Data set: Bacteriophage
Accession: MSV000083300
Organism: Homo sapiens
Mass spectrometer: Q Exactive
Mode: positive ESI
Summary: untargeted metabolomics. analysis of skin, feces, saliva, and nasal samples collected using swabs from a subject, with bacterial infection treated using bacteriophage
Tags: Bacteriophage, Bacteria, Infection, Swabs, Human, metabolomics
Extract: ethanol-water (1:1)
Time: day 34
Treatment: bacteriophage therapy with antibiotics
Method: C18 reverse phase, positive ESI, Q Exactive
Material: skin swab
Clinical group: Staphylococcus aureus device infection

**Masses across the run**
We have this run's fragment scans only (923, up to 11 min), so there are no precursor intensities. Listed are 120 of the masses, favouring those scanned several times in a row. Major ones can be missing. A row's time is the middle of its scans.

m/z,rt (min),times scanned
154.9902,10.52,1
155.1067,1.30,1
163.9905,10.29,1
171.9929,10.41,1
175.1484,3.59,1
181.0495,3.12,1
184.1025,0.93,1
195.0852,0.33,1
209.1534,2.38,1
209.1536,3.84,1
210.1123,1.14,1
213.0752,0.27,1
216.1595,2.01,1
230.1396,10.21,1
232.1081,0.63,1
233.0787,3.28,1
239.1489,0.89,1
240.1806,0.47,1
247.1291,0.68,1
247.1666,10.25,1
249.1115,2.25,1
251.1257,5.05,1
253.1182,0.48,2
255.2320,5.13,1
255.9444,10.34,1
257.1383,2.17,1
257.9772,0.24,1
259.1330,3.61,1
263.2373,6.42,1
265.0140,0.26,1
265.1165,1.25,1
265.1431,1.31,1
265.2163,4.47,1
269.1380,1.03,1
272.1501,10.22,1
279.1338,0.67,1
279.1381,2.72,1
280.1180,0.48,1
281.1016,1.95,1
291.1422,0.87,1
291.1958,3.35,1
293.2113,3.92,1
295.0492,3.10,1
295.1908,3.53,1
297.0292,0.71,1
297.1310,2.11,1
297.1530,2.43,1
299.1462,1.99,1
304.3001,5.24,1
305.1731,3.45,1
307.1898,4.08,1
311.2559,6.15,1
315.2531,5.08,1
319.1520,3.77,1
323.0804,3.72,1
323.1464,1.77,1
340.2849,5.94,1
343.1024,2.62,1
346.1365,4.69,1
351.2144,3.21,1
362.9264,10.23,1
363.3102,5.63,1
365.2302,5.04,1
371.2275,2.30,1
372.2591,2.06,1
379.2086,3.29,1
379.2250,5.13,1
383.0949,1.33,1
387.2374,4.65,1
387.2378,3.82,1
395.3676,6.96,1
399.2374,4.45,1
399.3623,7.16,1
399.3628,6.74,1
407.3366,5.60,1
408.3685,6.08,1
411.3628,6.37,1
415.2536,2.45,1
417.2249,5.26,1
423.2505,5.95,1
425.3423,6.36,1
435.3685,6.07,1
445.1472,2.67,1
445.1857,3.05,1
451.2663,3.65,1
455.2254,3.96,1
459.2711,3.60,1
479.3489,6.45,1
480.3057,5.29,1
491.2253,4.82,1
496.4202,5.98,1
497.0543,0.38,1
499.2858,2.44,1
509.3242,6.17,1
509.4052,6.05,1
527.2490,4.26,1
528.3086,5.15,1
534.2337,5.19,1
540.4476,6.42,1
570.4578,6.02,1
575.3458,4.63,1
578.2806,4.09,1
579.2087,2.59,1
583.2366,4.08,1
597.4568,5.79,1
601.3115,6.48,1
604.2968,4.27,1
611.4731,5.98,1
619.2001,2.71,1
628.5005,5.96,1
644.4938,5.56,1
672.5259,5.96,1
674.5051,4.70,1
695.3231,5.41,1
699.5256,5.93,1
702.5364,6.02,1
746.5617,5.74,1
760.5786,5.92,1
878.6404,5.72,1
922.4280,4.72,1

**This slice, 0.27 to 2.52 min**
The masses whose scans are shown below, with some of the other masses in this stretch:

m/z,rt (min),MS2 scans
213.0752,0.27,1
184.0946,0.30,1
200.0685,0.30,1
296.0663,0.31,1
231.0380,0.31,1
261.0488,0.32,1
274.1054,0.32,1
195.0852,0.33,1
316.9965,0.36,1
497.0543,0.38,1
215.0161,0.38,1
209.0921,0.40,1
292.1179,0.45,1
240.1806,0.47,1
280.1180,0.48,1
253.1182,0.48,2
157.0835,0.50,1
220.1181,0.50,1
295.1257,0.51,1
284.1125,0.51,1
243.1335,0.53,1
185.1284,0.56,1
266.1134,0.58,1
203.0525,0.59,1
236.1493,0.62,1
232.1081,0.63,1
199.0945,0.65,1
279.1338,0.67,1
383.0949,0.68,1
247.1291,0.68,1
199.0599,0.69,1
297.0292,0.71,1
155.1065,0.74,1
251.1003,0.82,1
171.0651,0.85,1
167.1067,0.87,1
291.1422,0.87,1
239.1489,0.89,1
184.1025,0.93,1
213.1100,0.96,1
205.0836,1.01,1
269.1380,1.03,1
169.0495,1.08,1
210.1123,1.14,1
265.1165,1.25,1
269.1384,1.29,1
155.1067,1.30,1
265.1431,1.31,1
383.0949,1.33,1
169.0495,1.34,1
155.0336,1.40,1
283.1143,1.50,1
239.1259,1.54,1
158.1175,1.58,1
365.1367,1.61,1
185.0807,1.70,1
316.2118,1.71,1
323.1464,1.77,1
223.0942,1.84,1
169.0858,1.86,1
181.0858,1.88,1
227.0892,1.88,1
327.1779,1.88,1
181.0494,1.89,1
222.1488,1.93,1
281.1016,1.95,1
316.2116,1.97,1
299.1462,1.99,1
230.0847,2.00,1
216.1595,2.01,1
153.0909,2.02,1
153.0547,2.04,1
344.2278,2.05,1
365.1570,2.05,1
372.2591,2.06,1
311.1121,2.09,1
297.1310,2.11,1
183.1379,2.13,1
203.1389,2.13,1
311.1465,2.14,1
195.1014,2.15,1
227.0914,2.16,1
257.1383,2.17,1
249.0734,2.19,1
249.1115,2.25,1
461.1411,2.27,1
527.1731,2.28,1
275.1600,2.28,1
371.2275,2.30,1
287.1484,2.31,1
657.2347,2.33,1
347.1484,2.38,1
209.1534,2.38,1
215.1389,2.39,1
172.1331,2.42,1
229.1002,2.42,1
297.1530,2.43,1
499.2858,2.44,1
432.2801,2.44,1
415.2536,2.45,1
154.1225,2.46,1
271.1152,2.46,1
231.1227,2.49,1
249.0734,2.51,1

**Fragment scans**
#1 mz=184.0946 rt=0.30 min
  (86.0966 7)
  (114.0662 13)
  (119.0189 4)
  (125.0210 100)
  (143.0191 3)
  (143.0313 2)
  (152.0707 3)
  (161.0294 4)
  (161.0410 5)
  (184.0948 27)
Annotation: Tentatively Carnitine, C[N+](C)(C)CC(O)CC(=O)O (C7H15NO3, [M+Na]+). Confidence 0.62.
Ranked candidates for C7H16NO3 [M+Na]+: Carnitine, C[N+](C)(C)CC(O)CC(=O)O: 0.62; something else: 0.38
Peak assignments: m/z 86.0966 C5H12N+ (loss of C2H3NaO3); m/z 125.0210 C4H6NaO3+ (loss of C3H9N); m/z 184.0948 C7H15NNaO3+ precursor

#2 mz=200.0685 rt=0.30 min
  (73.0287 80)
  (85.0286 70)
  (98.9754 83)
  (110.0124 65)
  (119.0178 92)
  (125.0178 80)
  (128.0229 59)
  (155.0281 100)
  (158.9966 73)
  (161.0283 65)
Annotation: Elutes with scan 1, and the two masses fit one molecule, C7H15NO3, as [M+Na]+ there and [M+K]+ here. That would make the ion C7H15KNO3+.

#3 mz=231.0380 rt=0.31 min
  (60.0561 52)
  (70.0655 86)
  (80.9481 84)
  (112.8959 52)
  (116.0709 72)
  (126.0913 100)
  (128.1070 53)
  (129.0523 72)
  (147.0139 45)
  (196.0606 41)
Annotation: Not annotated.

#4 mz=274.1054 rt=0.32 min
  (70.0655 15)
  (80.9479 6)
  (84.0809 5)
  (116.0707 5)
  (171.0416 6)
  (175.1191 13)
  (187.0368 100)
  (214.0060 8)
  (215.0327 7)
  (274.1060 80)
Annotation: Best ion formula, uncertain: C13H17NNaO4+. Confidence 0.56.
Peak assignments: m/z 70.0655 C4H8N+; m/z 84.0809 C5H10N+ (loss of C8H7NaO4); m/z 116.0707 C5H10NO2+ (loss of C8H7NaO2); m/z 171.0416 C9H8NaO2+ (loss of C4H9NO2); m/z 187.0368 C9H8NaO3+ (loss of C4H9NO); m/z 215.0327 C10H8NaO4+ (loss of C3H9N); m/z 274.1060 C13H17NNaO4+ precursor

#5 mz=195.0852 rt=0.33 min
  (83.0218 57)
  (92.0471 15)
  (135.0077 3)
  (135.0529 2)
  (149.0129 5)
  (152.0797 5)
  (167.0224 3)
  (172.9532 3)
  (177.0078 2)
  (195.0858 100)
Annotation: Likely formula C6H12N4O2 ([M+Na]+, ion C6H12N4NaO2+). Confidence 0.81.
Peak assignments: m/z 92.0471 C4H7NNa+ (loss of C2H5N3O2); m/z 135.0529 C5H8N2NaO+ (loss of CH4N2O); m/z 152.0797 C5H11N3NaO+ (loss of HNCO); m/z 195.0858 C6H12N4NaO2+ precursor

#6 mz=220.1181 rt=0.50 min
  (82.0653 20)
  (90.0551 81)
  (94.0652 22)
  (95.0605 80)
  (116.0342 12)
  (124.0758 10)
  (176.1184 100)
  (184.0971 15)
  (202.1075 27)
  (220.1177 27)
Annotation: Best structure, with high confidence: pantothenic acid, CC(C)(CO)C(O)C(=O)NCCC(=O)O (C9H17NO5, [M+H]+). Confidence 0.90.
Ranked candidates for C9H17NO5 [M+H]+: pantothenic acid, CC(C)(CO)C(O)C(=O)NCCC(=O)O: 0.90; something else: 0.10
Peak assignments: m/z 82.0653 C5H8N+ (loss of C4H10O5); m/z 90.0551 C3H8NO2+ (loss of C6H10O3); m/z 94.0652 C6H8N+; m/z 116.0342 C4H6NO3+ (loss of C5H12O2); m/z 124.0758 C7H10NO+; m/z 184.0971 C9H14NO3+ (loss of 2 H2O); m/z 202.1075 C9H16NO4+ (loss of H2O); m/z 220.1177 C9H18NO5+ precursor

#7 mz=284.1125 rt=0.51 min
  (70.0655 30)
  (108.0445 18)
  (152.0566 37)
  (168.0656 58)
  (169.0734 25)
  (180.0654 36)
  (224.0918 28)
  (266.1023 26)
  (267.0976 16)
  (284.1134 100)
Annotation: Likely formula C13H17NO6 ([M+H]+, ion C13H18NO6+). Confidence 0.85.
Peak assignments: m/z 70.0655 C4H8N+; m/z 108.0445 C6H6NO+ (loss of C7H12O5); m/z 168.0656 C8H10NO3+ (loss of C5H8O3); m/z 169.0734 C8H11NO3+•; m/z 180.0654 C9H10NO3+ (loss of C4H8O3); m/z 224.0918 C11H14NO4+ (loss of C2H4O2); m/z 266.1023 C13H16NO5+ (loss of H2O); m/z 284.1134 C13H18NO6+ precursor

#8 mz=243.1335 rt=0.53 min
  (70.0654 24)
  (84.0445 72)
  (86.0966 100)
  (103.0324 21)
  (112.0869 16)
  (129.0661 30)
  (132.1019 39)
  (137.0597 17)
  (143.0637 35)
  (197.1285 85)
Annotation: Likely formula C11H18N2O4 ([M+H]+, ion C11H19N2O4+). Confidence 0.82.
Ranked candidates for C11H18N2O4 [M+H]+: 3-(5-butan-2-yl-3,6-dioxopiperazin-2-yl)propanoic acid, CCC(C)C1NC(=O)C(CCC(=O)O)NC1=O: 0.07; PyroglutamylIsoleucine, CCC(C)C(NC(=O)C1CCC(=O)N1)C(=O)O: 0.06; something else: 0.87
Peak assignments: m/z 70.0654 C4H8N+ (loss of C7H11NO4); m/z 84.0445 C4H6NO+ (loss of C7H13NO3); m/z 86.0966 C5H12N+ (loss of C6H7NO4); m/z 129.0661 C5H9N2O2+ (loss of C6H10O2); m/z 132.1019 C6H14NO2+ (loss of C5H5NO2); m/z 137.0597 C8H9O2+ (loss of C3H10N2O2); m/z 197.1285 C10H17N2O2+ (loss of CH2O2)

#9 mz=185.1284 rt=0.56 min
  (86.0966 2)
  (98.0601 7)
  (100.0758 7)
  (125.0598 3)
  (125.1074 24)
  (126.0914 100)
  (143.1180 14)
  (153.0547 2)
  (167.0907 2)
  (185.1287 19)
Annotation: Likely N-[3-(2-oxopyrrolidin-1-yl)propyl]acetamide, CC(=O)NCCCN1CCCC1=O (C9H16N2O2, [M+H]+). Confidence 0.75. Likely class: Pyrrolidines.
Ranked candidates for C9H16N2O2 [M+H]+: N-[3-(2-oxopyrrolidin-1-yl)propyl]acetamide, CC(=O)NCCCN1CCCC1=O: 0.75; something else: 0.25
Peak assignments: m/z 98.0601 C5H8NO+ (loss of C4H9NO); m/z 100.0758 C5H10NO+ (loss of C4H7NO); m/z 125.1074 C7H13N2+ (loss of C2H4O2); m/z 126.0914 C7H12NO+ (loss of C2H5NO); m/z 143.1180 C7H15N2O+ (loss of C2H2O); m/z 185.1287 C9H17N2O2+ precursor

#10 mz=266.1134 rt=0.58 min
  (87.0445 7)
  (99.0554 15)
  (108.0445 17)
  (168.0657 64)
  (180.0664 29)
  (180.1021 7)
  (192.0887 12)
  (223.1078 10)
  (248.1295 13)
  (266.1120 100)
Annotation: Mass differences fit HNCO to 223.1078. Small ions: 168.0657 C8H10NO3+, 108.0445 C6H6NO+, 99.0554 C4H7N2O+, 87.0445 C4H7O2+.

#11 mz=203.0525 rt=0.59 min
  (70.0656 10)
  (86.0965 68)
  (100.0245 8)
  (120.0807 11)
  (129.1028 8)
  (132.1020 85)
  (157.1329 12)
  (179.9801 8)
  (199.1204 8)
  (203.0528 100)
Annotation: Unknown.

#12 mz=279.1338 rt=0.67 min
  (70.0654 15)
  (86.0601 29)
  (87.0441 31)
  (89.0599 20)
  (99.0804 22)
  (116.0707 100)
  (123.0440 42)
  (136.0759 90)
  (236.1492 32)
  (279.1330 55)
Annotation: Likely tyrosyl-proline, NC(Cc1ccc(O)cc1)C(=O)N1CCCC1C(=O)O or a close isomer (C14H18N2O4, [M+H]+). Confidence 0.71.
Ranked candidates for C14H18N2O4 [M+H]+: tyrosyl-proline, NC(Cc1ccc(O)cc1)C(=O)N1CCCC1C(=O)O: 0.31; something else: 0.69
Peak assignments: m/z 70.0654 C4H8N+; m/z 86.0601 C4H8NO+ (loss of C10H11NO3); m/z 87.0441 C4H7O2+ (loss of C10H12N2O2); m/z 99.0804 C6H11O+ (loss of C8H8N2O3); m/z 116.0707 C5H10NO2+ (loss of C9H9NO2); m/z 123.0440 C7H7O2+ (loss of C7H12N2O2); m/z 136.0759 C8H10NO+ (loss of C6H9NO3); m/z 279.1330 C14H19N2O4+ precursor

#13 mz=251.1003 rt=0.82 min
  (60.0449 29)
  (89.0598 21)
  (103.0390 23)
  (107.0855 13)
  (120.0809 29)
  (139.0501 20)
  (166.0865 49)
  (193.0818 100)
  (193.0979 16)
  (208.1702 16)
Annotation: Ion formula C10H16N2NaO4+; adduct and structure open. Confidence 0.96. Likely class: Carboxylic acids and derivatives. This ion alone may not settle the call.
Peak assignments: m/z 60.0449 C2H6NO+ (loss of C8H10NNaO3); m/z 89.0598 C4H9O2+ (loss of C6H7N2NaO2); m/z 103.0390 C4H7O3+ (loss of C6H9N2NaO); m/z 107.0855 C8H11+ (loss of C2H5N2NaO4); m/z 120.0809 C8H10N+ (loss of C2H6NNaO4); m/z 139.0501 C6H7N2O2+ (loss of C4H9NaO2); m/z 166.0865 C9H12NO2+ (loss of CH4NNaO2); m/z 193.0979 C10H13N2O2+

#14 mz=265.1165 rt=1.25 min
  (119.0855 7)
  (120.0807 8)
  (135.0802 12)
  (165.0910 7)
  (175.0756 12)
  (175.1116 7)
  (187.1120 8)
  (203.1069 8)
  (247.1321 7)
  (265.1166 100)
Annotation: Small ions: 135.0802 C9H11O+, 120.0807 C8H10N+, 119.0855 C9H11+. Often a marker: 120.0807 (phenylalanine immonium); isomers are possible.

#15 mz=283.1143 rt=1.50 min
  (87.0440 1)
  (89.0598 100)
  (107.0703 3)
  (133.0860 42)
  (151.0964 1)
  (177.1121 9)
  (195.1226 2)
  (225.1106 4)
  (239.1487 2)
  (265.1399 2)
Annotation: Best ion formula, uncertain: C12H20NaO6+. Confidence 0.52.
Peak assignments: m/z 89.0598 C4H9O2+ (loss of C8H11NaO4); m/z 133.0860 C6H13O3+ (loss of C6H7NaO3); m/z 177.1121 C8H17O4+ (loss of C4H3NaO2)

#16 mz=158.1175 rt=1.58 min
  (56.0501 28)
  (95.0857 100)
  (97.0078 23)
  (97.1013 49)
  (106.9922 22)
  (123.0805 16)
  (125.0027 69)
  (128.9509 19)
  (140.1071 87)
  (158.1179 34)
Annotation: Ion formula C8H16NO2+; adduct and structure open. Confidence 0.99.
Peak assignments: m/z 56.0501 C3H6N+ (loss of C5H10O2); m/z 95.0857 C7H11+ (loss of CH5NO2); m/z 97.1013 C7H13+ (loss of CH3NO2); m/z 123.0805 C8H11O+ (loss of H2O + NH3); m/z 140.1071 C8H14NO+ (loss of H2O); m/z 158.1179 C8H16NO2+ precursor

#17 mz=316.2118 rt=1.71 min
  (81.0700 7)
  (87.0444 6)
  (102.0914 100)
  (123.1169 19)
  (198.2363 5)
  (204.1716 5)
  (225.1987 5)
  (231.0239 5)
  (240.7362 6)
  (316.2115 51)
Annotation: Likely formula C16H29NO5 ([M+H]+, ion C16H30NO5+). Confidence 0.88.
Ranked candidates for C16H29NO5 [M+H]+: COC(=O)CCC(=O)OCCN1C(C)(C)CC(O)CC1(C)C: 0.11; CC1(C)CC(OC(=O)CCCC(=O)O)CC(C)(C)N1CCO (in silico): 0.03; COC(=O)CCC(=O)OC1CC(C)(C)N(CCO)C(C)(C)C1 (in silico): 0.03; something else: 0.83
Peak assignments: m/z 81.0700 C6H9+; m/z 87.0444 C4H7O2+; m/z 102.0914 C5H12NO+; m/z 123.1169 C9H15+ (loss of C7H15NO5); m/z 316.2115 C16H30NO5+ precursor

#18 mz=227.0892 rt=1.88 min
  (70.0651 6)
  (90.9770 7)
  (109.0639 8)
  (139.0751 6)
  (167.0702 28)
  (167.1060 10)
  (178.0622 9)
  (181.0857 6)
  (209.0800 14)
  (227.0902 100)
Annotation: Small ions: 70.0651 C4H8N+. Often a marker: 70.0651 (proline immonium); isomers are possible.

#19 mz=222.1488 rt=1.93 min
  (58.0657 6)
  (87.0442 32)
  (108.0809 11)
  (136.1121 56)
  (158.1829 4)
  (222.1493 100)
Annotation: Ion formula C13H20NO2+; adduct and structure open. Confidence 1.00.
Peak assignments: m/z 58.0657 C3H8N+ (loss of C10H12O2); m/z 87.0442 C4H7O2+ (loss of C9H13N); m/z 108.0809 C7H10N+ (loss of C6H10O2); m/z 136.1121 C9H14N+ (loss of C4H6O2); m/z 222.1493 C13H20NO2+ precursor

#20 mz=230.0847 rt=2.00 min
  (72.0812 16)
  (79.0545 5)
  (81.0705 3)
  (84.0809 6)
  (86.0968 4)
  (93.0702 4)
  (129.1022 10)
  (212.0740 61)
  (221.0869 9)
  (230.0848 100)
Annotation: Level 4: C10H15NO3S | [M+H]+.
Peak assignments: m/z 72.0812 C4H10N+ (loss of C6H6O3S); m/z 79.0545 C6H7+ (loss of C4H9NO3S); m/z 81.0705 C6H9+ (loss of C4H7NO3S); m/z 84.0809 C5H10N+ (loss of C5H6O3S); m/z 86.0968 C5H12N+ (loss of C5H4O3S); m/z 93.0702 C7H9+ (loss of C3H7NO3S); m/z 212.0740 C10H14NO2S+ (loss of H2O); m/z 230.0848 C10H16NO3S+ precursor

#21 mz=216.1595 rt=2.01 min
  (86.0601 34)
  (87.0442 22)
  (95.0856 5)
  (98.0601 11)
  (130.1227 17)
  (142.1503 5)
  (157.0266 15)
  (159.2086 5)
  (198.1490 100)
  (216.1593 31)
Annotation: Likely formula C11H21NO3 ([M+H]+, ion C11H22NO3+). Confidence 0.93. Likely class: Carboxylic acids and derivatives.
Peak assignments: m/z 86.0601 C4H8NO+ (loss of C7H14O2); m/z 87.0442 C4H7O2+ (loss of C7H15NO); m/z 95.0856 C7H11+ (loss of C4H11NO3); m/z 98.0601 C5H8NO+ (loss of C6H14O2); m/z 130.1227 C7H16NO+ (loss of C4H6O2); m/z 198.1490 C11H20NO2+ (loss of H2O); m/z 216.1593 C11H22NO3+ precursor

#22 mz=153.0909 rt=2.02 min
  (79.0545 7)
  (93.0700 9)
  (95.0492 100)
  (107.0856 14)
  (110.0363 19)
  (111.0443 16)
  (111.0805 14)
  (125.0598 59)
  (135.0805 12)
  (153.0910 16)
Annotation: Ion formula C9H13O2+; adduct and structure open. Confidence 1.00.
Peak assignments: m/z 79.0545 C6H7+ (loss of C3H6O2); m/z 93.0700 C7H9+ (loss of C2H4O2); m/z 95.0492 C6H7O+ (loss of C3H6O); m/z 107.0856 C8H11+ (loss of CH2O2); m/z 110.0363 C6H6O2+•; m/z 111.0443 C6H7O2+ (loss of C3H6); m/z 111.0805 C7H11O+ (loss of C2H2O); m/z 125.0598 C7H9O2+ (loss of C2H4); m/z 135.0805 C9H11O+ (loss of H2O); m/z 153.0910 C9H13O2+ precursor

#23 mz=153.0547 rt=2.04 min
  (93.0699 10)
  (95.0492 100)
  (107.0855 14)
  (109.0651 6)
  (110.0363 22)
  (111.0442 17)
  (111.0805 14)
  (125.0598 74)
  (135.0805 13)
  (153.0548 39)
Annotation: Ion formula C8H9O3+; adduct and structure open. Confidence 1.00.
Peak assignments: m/z 95.0492 C6H7O+ (loss of C2H2O2); m/z 109.0651 C7H9O+ (loss of CO2); m/z 110.0363 C6H6O2+•; m/z 111.0442 C6H7O2+ (loss of C2H2O); m/z 125.0598 C7H9O2+ (loss of CO); m/z 153.0548 C8H9O3+ precursor

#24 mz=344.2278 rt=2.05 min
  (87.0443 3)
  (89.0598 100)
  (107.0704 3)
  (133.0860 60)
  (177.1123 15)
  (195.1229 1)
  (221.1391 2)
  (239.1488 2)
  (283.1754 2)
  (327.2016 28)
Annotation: Best structure, with high confidence: heptaethylene glycol, OCCOCCOCCOCCOCCOCCOCCO (C14H30O8, [M+NH4]+). Confidence 0.96. Likely class: Organooxygen compounds.
Ranked candidates for C14H30O8 [M+NH4]+: heptaethylene glycol, OCCOCCOCCOCCOCCOCCOCCO: 0.96; something else: 0.04
Peak assignments: m/z 89.0598 C4H9O2+; m/z 133.0860 C6H13O3+; m/z 177.1123 C8H17O4+; m/z 327.2016 C14H31O8+ (loss of NH3)

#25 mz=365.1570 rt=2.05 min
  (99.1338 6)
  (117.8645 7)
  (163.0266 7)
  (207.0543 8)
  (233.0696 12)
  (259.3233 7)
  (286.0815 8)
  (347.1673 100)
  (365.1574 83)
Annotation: Comes out with scan 24, and the two masses fit one molecule, C14H30O8, as [M+NH4]+ there and [M+K]+ here. So this ion is probably C14H30KO8+.

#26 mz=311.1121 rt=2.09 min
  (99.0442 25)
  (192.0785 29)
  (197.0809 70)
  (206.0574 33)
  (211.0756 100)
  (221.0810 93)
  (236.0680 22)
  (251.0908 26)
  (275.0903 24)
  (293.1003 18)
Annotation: Ion C15H19O7+; neutral C15H18O7, RDBE 7; structure open.
Peak assignments: m/z 99.0442 C5H7O2+; m/z 192.0785 C11H12O3+•; m/z 197.0809 C10H13O4+ (loss of C5H6O3); m/z 206.0574 C11H10O4+•; m/z 211.0756 C14H11O2+; m/z 221.0810 C12H13O4+ (loss of C3H6O3); m/z 236.0680 C12H12O5+•; m/z 251.0908 C13H15O5+ (loss of C2H4O2)

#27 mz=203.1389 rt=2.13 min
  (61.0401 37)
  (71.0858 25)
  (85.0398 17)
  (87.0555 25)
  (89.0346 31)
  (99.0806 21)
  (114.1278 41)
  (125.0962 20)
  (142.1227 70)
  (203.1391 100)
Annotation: Ion formula C9H19N2O3+; adduct and structure open. Confidence 1.00.
Peak assignments: m/z 71.0858 C5H11+ (loss of C4H8N2O3); m/z 85.0398 C3H5N2O+ (loss of C6H14O2); m/z 87.0555 C3H7N2O+ (loss of C6H12O2); m/z 89.0346 C2H5N2O2+ (loss of C7H14O); m/z 99.0806 C6H11O+ (loss of C3H8N2O2); m/z 114.1278 C7H16N+ (loss of C2H3NO3); m/z 125.0962 C8H13O+ (loss of CH6N2O2); m/z 142.1227 C8H16NO+ (loss of CH3NO2); m/z 203.1391 C9H19N2O3+ precursor

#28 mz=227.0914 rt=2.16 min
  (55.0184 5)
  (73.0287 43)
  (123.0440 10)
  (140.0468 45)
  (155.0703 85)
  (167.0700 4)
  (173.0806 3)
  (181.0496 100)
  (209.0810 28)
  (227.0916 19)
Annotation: Likely COc1cc(C(=O)CCO)cc(OC)c1O (C11H14O5, [M+H]+). Confidence 0.73.
Ranked candidates for C11H14O5 [M+H]+: COc1cc(C(=O)CCO)cc(OC)c1O: 0.73; something else: 0.27
Peak assignments: m/z 55.0184 C3H3O+ (loss of C8H12O4); m/z 73.0287 C3H5O2+ (loss of C8H10O3); m/z 123.0440 C7H7O2+ (loss of C4H8O3); m/z 140.0468 C7H8O3+•; m/z 155.0703 C8H11O3+ (loss of C3H4O2); m/z 167.0700 C9H11O3+ (loss of C2H4O2); m/z 181.0496 C9H9O4+ (loss of C2H6O); m/z 209.0810 C11H13O4+ (loss of H2O); m/z 227.0916 C11H15O5+ precursor

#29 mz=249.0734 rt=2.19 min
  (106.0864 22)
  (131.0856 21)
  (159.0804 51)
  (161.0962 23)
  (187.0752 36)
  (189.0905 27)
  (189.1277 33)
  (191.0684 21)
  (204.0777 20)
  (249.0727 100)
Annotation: Elutes with scan 28, and together they fit one molecule, C11H14O5, as [M+H]+ there and [M+Na]+ here. So this ion is probably C11H14NaO5+.

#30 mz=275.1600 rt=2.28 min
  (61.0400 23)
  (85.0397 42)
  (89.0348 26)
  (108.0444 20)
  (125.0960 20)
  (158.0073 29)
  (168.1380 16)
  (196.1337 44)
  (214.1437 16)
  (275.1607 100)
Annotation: Best ion formula, uncertain: C12H23N2O5+. Confidence 0.54.
Peak assignments: m/z 85.0397 C3H5N2O+ (loss of C9H18O4); m/z 89.0348 C2H5N2O2+ (loss of C10H18O3); m/z 108.0444 C6H6NO+; m/z 125.0960 C8H13O+ (loss of C4H10N2O4); m/z 168.1380 C10H18NO+ (loss of C2H5NO4); m/z 196.1337 C11H18NO2+ (loss of CH5NO3); m/z 214.1437 C11H20NO3+ (loss of CH3NO2); m/z 275.1607 C12H23N2O5+ precursor

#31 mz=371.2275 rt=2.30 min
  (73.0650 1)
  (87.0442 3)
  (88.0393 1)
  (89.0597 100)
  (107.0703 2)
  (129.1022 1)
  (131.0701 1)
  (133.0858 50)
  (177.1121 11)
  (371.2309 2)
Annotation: Best structure, with high confidence: Octaethylene glycol, OCCOCCOCCOCCOCCOCCOCCOCCO (C16H34O9, [M+H]+). Confidence 0.92. Likely class: Organooxygen compounds.
Ranked candidates for C16H34O9 [M+H]+: Octaethylene glycol, OCCOCCOCCOCCOCCOCCOCCOCCO: 0.92; something else: 0.08
Peak assignments: m/z 89.0597 C4H9O2+; m/z 133.0858 C6H13O3+; m/z 177.1121 C8H17O4+ (loss of C8H18O5); m/z 371.2309 C16H35O9+ precursor

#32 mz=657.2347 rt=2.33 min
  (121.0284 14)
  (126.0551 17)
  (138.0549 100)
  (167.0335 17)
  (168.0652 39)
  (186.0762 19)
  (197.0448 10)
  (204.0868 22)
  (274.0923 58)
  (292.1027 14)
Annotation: Likely formula C25H42N2O19 ([M+H-H2O]+, ion C25H41N2O18+). Confidence 0.98. Likely class: Organooxygen compounds.
Ranked candidates for C25H42N2O19 [M+H-H2O]+: Adgggg, CC(=O)NC1C(O)CC(OC2C(O)C(CO)OC(OC3C(O)C(CO)OC(O)C3NC(C)=O)C2O)(C(=O)O)OC1C(O)C(O)CO: 0.10; beta-Galp-(1->3)-[beta-Neup5Ac-(2->6)]-GalpNAc, CC(=O)NC1C(O)CC(OCC2OC(O)C(NC(C)=O)C(OC3OC(CO)C(O)C(O)C3O)C2O)(C(=O)O)OC1C(O)C(O)CO: 0.09; 3'-SLN, CC(=O)NC1C(O)OC(CO)C(OC2OC(CO)C(O)C(OC3(C(=O)O)CC(O)C(NC(C)=O)C(C(O)C(O)CO)O3)C2O)C1O: 0.08; CC(=O)NC1C(O)OC(COC2(C(=O)O)CC(O)C(NC(C)=O)C(C(O)C(O)CO)O2)C(OC2OC(CO)C(O)C(O)C2O)C1O: 0.07; something else: 0.66
Peak assignments: m/z 121.0284 C7H5O2+; m/z 126.0551 C6H8NO2+; m/z 138.0549 C7H8NO2+; m/z 167.0335 C8H7O4+; m/z 168.0652 C8H10NO3+; m/z 186.0762 C8H12NO4+; m/z 197.0448 C9H9O5+; m/z 204.0868 C8H14NO5+; m/z 274.0923 C11H16NO7+; m/z 292.1027 C11H18NO8+

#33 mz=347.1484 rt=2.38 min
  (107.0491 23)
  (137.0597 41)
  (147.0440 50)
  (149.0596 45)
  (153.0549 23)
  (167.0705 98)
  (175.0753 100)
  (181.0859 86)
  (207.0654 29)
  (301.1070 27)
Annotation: Ion formula C19H23O6+; adduct and structure open. Confidence 1.00.
Peak assignments: m/z 107.0491 C7H7O+; m/z 137.0597 C8H9O2+; m/z 147.0440 C9H7O2+; m/z 149.0596 C9H9O2+ (loss of C10H14O4); m/z 153.0549 C8H9O3+ (loss of C11H14O3); m/z 167.0705 C9H11O3+ (loss of C10H12O3); m/z 175.0753 C11H11O2+ (loss of C8H12O4); m/z 181.0859 C10H13O3+ (loss of C9H10O3); m/z 207.0654 C11H11O4+ (loss of C8H12O2); m/z 301.1070 C17H17O5+ (loss of C2H6O)

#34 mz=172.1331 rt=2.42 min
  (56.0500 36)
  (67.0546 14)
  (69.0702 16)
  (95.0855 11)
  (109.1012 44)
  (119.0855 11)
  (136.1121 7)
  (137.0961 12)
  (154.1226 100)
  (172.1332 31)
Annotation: Ion formula C9H18NO2+; adduct and structure open. Confidence 1.00.
Peak assignments: m/z 56.0500 C3H6N+ (loss of C6H12O2); m/z 67.0546 C5H7+ (loss of C4H11NO2); m/z 69.0702 C5H9+ (loss of C4H9NO2); m/z 95.0855 C7H11+ (loss of C2H7NO2); m/z 109.1012 C8H13+ (loss of CH5NO2); m/z 119.0855 C9H11+ (loss of 2 H2O + NH3); m/z 136.1121 C9H14N+ (loss of 2 H2O); m/z 137.0961 C9H13O+ (loss of H2O + NH3); m/z 154.1226 C9H16NO+ (loss of H2O); m/z 172.1332 C9H18NO2+ precursor

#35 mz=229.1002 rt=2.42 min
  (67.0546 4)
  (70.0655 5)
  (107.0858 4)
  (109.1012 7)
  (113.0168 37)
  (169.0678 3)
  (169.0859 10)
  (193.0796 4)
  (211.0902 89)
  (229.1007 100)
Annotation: Likely formula C10H16N2O2S ([M+H]+, ion C10H17N2O2S+). Confidence 0.98. Likely class: Azoles.
Ranked candidates for C10H16N2O2S [M+H]+: Nc1nc(CCCCCCC(=O)O)cs1 (in silico): 0.12; something else: 0.88
Peak assignments: m/z 67.0546 C5H7+ (loss of C5H10N2O2S); m/z 70.0655 C4H8N+ (loss of C6H9NO2S); m/z 107.0858 C8H11+ (loss of C2H6N2O2S); m/z 109.1012 C8H13+ (loss of C2H4N2O2S); m/z 113.0168 C4H5N2S+ (loss of C6H12O2); m/z 193.0796 C10H13N2S+ (loss of 2 H2O); m/z 211.0902 C10H15N2OS+ (loss of H2O); m/z 229.1007 C10H17N2O2S+ precursor

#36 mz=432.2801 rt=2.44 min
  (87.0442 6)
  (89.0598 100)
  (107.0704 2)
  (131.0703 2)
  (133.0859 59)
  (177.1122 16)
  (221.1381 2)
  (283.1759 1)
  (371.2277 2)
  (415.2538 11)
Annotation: Likely Nonaethylene glycol, OCCOCCOCCOCCOCCOCCOCCOCCOCCO (C18H38O10, [M+NH4]+). Confidence 0.88. Likely class: Organooxygen compounds.
Ranked candidates for C18H38O10 [M+NH4]+: Nonaethylene glycol, OCCOCCOCCOCCOCCOCCOCCOCCOCCO: 0.88; something else: 0.12
Peak assignments: m/z 87.0442 C4H7O2+; m/z 89.0598 C4H9O2+; m/z 133.0859 C6H13O3+; m/z 177.1122 C8H17O4+; m/z 415.2538 C18H39O10+ (loss of NH3)

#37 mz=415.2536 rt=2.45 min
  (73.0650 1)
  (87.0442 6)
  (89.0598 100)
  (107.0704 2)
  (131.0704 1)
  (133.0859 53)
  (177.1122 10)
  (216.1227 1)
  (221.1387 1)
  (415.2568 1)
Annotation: Comes out with scan 36, and together they fit one molecule, C18H38O10, as [M+NH4]+ there and [M+H]+ here. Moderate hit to Nonaethylene glycol, OCCOCCOCCOCCOCCOCCOCCOCCOCCO; C18H38O10 as [M+H]+. The formula is firmer than the structure. Class: Organooxygen compounds.
Peak assignments: m/z 87.0442 C4H7O2+; m/z 89.0598 C4H9O2+; m/z 107.0704 C4H11O3+; m/z 131.0704 C6H11O3+; m/z 133.0859 C6H13O3+; m/z 177.1122 C8H17O4+; m/z 221.1387 C10H21O5+ (loss of C8H18O5); m/z 415.2568 C18H39O10+ precursor

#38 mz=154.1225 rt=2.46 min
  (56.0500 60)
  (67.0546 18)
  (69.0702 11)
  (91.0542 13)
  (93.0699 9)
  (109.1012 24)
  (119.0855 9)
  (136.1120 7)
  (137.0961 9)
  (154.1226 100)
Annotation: Ion formula C9H16NO+; adduct and structure open. Confidence 1.00.
Peak assignments: m/z 56.0500 C3H6N+ (loss of C6H10O); m/z 67.0546 C5H7+ (loss of C4H9NO); m/z 69.0702 C5H9+ (loss of C4H7NO); m/z 91.0542 C7H7+; m/z 93.0699 C7H9+ (loss of C2H7NO); m/z 109.1012 C8H13+ (loss of CH3NO); m/z 119.0855 C9H11+ (loss of H2O + NH3); m/z 136.1120 C9H14N+ (loss of H2O); m/z 137.0961 C9H13O+ (loss of NH3); m/z 154.1226 C9H16NO+ precursor

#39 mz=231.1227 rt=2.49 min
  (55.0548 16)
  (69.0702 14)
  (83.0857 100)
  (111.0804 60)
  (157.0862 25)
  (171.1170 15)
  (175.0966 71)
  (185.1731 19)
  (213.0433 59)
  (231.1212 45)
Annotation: Ion formula C11H19O5+; adduct and structure open. Confidence 0.99.
Ranked candidates for C11H18O5 [M+H]+: 8-(oxiran-2-ylmethoxy)-8-oxooctanoic acid, O=C(O)CCCCCCC(=O)OCC1CO1: 0.26; something else: 0.74
Peak assignments: m/z 55.0548 C4H7+ (loss of C7H12O5); m/z 69.0702 C5H9+ (loss of C6H10O5); m/z 83.0857 C6H11+ (loss of C5H8O5); m/z 111.0804 C7H11O+ (loss of C4H8O4); m/z 157.0862 C8H13O3+ (loss of C3H6O2); m/z 175.0966 C8H15O4+ (loss of C3H4O); m/z 231.1212 C11H19O5+ precursor

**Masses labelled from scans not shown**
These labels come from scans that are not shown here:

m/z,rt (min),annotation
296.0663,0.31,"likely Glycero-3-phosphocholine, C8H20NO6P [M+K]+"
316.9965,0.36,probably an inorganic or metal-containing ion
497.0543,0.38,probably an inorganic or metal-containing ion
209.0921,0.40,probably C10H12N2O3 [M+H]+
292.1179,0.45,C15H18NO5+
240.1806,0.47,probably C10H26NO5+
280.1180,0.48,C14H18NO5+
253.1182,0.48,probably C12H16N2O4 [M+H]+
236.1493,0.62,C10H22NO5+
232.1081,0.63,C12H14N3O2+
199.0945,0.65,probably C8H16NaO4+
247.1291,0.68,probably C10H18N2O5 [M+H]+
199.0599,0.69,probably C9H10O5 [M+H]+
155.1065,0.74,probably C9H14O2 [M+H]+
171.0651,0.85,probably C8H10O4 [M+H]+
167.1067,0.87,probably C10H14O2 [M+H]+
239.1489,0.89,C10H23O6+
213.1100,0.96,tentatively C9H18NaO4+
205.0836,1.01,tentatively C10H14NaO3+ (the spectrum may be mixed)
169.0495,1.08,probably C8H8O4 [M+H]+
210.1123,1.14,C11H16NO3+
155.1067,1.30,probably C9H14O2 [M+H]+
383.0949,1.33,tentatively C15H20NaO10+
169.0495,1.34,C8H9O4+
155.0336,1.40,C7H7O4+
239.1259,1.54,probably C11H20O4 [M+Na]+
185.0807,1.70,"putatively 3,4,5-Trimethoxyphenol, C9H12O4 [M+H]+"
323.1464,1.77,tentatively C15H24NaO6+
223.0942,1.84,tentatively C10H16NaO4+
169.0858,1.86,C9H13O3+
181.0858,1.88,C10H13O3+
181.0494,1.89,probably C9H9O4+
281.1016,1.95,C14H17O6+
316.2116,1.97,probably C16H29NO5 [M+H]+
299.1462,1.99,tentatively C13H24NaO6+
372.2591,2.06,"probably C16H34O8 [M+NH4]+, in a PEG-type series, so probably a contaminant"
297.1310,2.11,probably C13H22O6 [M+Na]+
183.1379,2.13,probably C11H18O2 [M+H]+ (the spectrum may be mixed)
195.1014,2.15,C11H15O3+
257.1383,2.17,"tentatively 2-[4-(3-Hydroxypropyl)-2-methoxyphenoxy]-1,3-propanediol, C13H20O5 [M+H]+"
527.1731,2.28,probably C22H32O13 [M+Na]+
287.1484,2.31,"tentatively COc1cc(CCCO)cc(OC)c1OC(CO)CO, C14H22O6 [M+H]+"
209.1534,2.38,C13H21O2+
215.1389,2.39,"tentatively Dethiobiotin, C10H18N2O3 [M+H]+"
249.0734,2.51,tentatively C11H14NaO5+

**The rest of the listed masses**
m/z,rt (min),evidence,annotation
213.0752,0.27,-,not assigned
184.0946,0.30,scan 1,"tentatively Carnitine, C7H15NO3 [M+Na]+"
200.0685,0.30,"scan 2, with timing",probably [M+K]+ of the molecule that gives 184.0946 (tentatively Carnitine)
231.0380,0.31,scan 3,not assigned
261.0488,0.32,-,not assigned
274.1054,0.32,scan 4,tentatively C13H17NNaO4+
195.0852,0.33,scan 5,probably C6H12N4O2 [M+Na]+
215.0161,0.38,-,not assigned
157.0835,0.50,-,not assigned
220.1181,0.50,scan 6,"pantothenic acid, C9H17NO5 [M+H]+"
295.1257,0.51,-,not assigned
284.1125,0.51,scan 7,probably C13H17NO6 [M+H]+
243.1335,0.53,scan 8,probably C11H18N2O4 [M+H]+
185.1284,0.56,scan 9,"likely N-[3-(2-oxopyrrolidin-1-yl)propyl]acetamide, C9H16N2O2 [M+H]+"
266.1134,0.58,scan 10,not assigned
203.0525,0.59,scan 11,not assigned
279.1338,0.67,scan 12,"likely tyrosyl-proline or an isomer, C14H18N2O4 [M+H]+"
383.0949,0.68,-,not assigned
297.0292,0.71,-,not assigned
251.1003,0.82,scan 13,probably C10H16N2NaO4+
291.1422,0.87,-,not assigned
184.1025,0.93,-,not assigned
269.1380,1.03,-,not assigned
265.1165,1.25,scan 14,not assigned
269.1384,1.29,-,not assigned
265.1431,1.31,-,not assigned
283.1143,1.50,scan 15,tentatively C12H20NaO6+
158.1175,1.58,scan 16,C8H16NO2+
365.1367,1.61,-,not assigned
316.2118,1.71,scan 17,probably C16H29NO5 [M+H]+
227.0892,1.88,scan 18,not assigned
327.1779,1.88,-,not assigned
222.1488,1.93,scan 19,C13H20NO2+
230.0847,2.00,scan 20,probably C10H15NO3S [M+H]+
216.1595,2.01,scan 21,probably C11H21NO3 [M+H]+
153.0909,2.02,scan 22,C9H13O2+
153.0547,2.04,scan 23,C8H9O3+
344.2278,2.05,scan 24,"heptaethylene glycol, C14H30O8 [M+NH4]+, usually a lab contaminant"
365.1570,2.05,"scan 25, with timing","probably [M+K]+ of the molecule that gives 344.2278 (heptaethylene glycol), usually a lab contaminant"
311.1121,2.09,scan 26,C15H19O7+
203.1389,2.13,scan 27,C9H19N2O3+
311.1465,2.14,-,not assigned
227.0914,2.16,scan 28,"likely COc1cc(C(=O)CCO)cc(OC)c1O, C11H14O5 [M+H]+"
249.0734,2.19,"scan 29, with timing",probably [M+Na]+ of the molecule that gives 227.0914 (likely COc1cc(C(=O)CCO)cc(OC)c1O)
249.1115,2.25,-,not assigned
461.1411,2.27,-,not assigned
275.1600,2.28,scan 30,tentatively C12H23N2O5+
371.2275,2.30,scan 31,"Octaethylene glycol, C16H34O9 [M+H]+, usually a lab contaminant"
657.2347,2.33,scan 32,probably C25H42N2O19 [M+H-H2O]+
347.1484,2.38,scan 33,C19H23O6+
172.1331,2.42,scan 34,C9H18NO2+
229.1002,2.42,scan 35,probably C10H16N2O2S [M+H]+
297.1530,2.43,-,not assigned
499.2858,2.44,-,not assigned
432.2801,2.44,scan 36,"likely Nonaethylene glycol, C18H38O10 [M+NH4]+, usually a lab contaminant"
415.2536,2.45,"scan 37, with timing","probably [M+H]+ of the molecule that gives 432.2801 (likely Nonaethylene glycol), usually a lab contaminant"
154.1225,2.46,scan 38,C9H16NO+
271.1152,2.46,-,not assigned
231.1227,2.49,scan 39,C11H19O5+

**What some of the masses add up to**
- At 0.30 min, 2 masses probably come from one molecule, tentatively Carnitine (C7H15NO3): 184.0946 [M+Na]+ and 200.0685 [M+K]+.
- At 2.05 min, 2 masses probably come from one molecule, heptaethylene glycol (C14H30O8), usually a lab contaminant: 344.2278 [M+NH4]+ and 365.1570 [M+K]+.
- At 2.16 min, 2 masses probably come from one molecule, likely COc1cc(C(=O)CCO)cc(OC)c1O (C11H14O5): 227.0914 [M+H]+ and 249.0734 [M+Na]+.
- At 2.44 min, 2 masses probably come from one molecule, likely Nonaethylene glycol (C18H38O10), usually a lab contaminant: 432.2801 [M+NH4]+ and 415.2536 [M+H]+.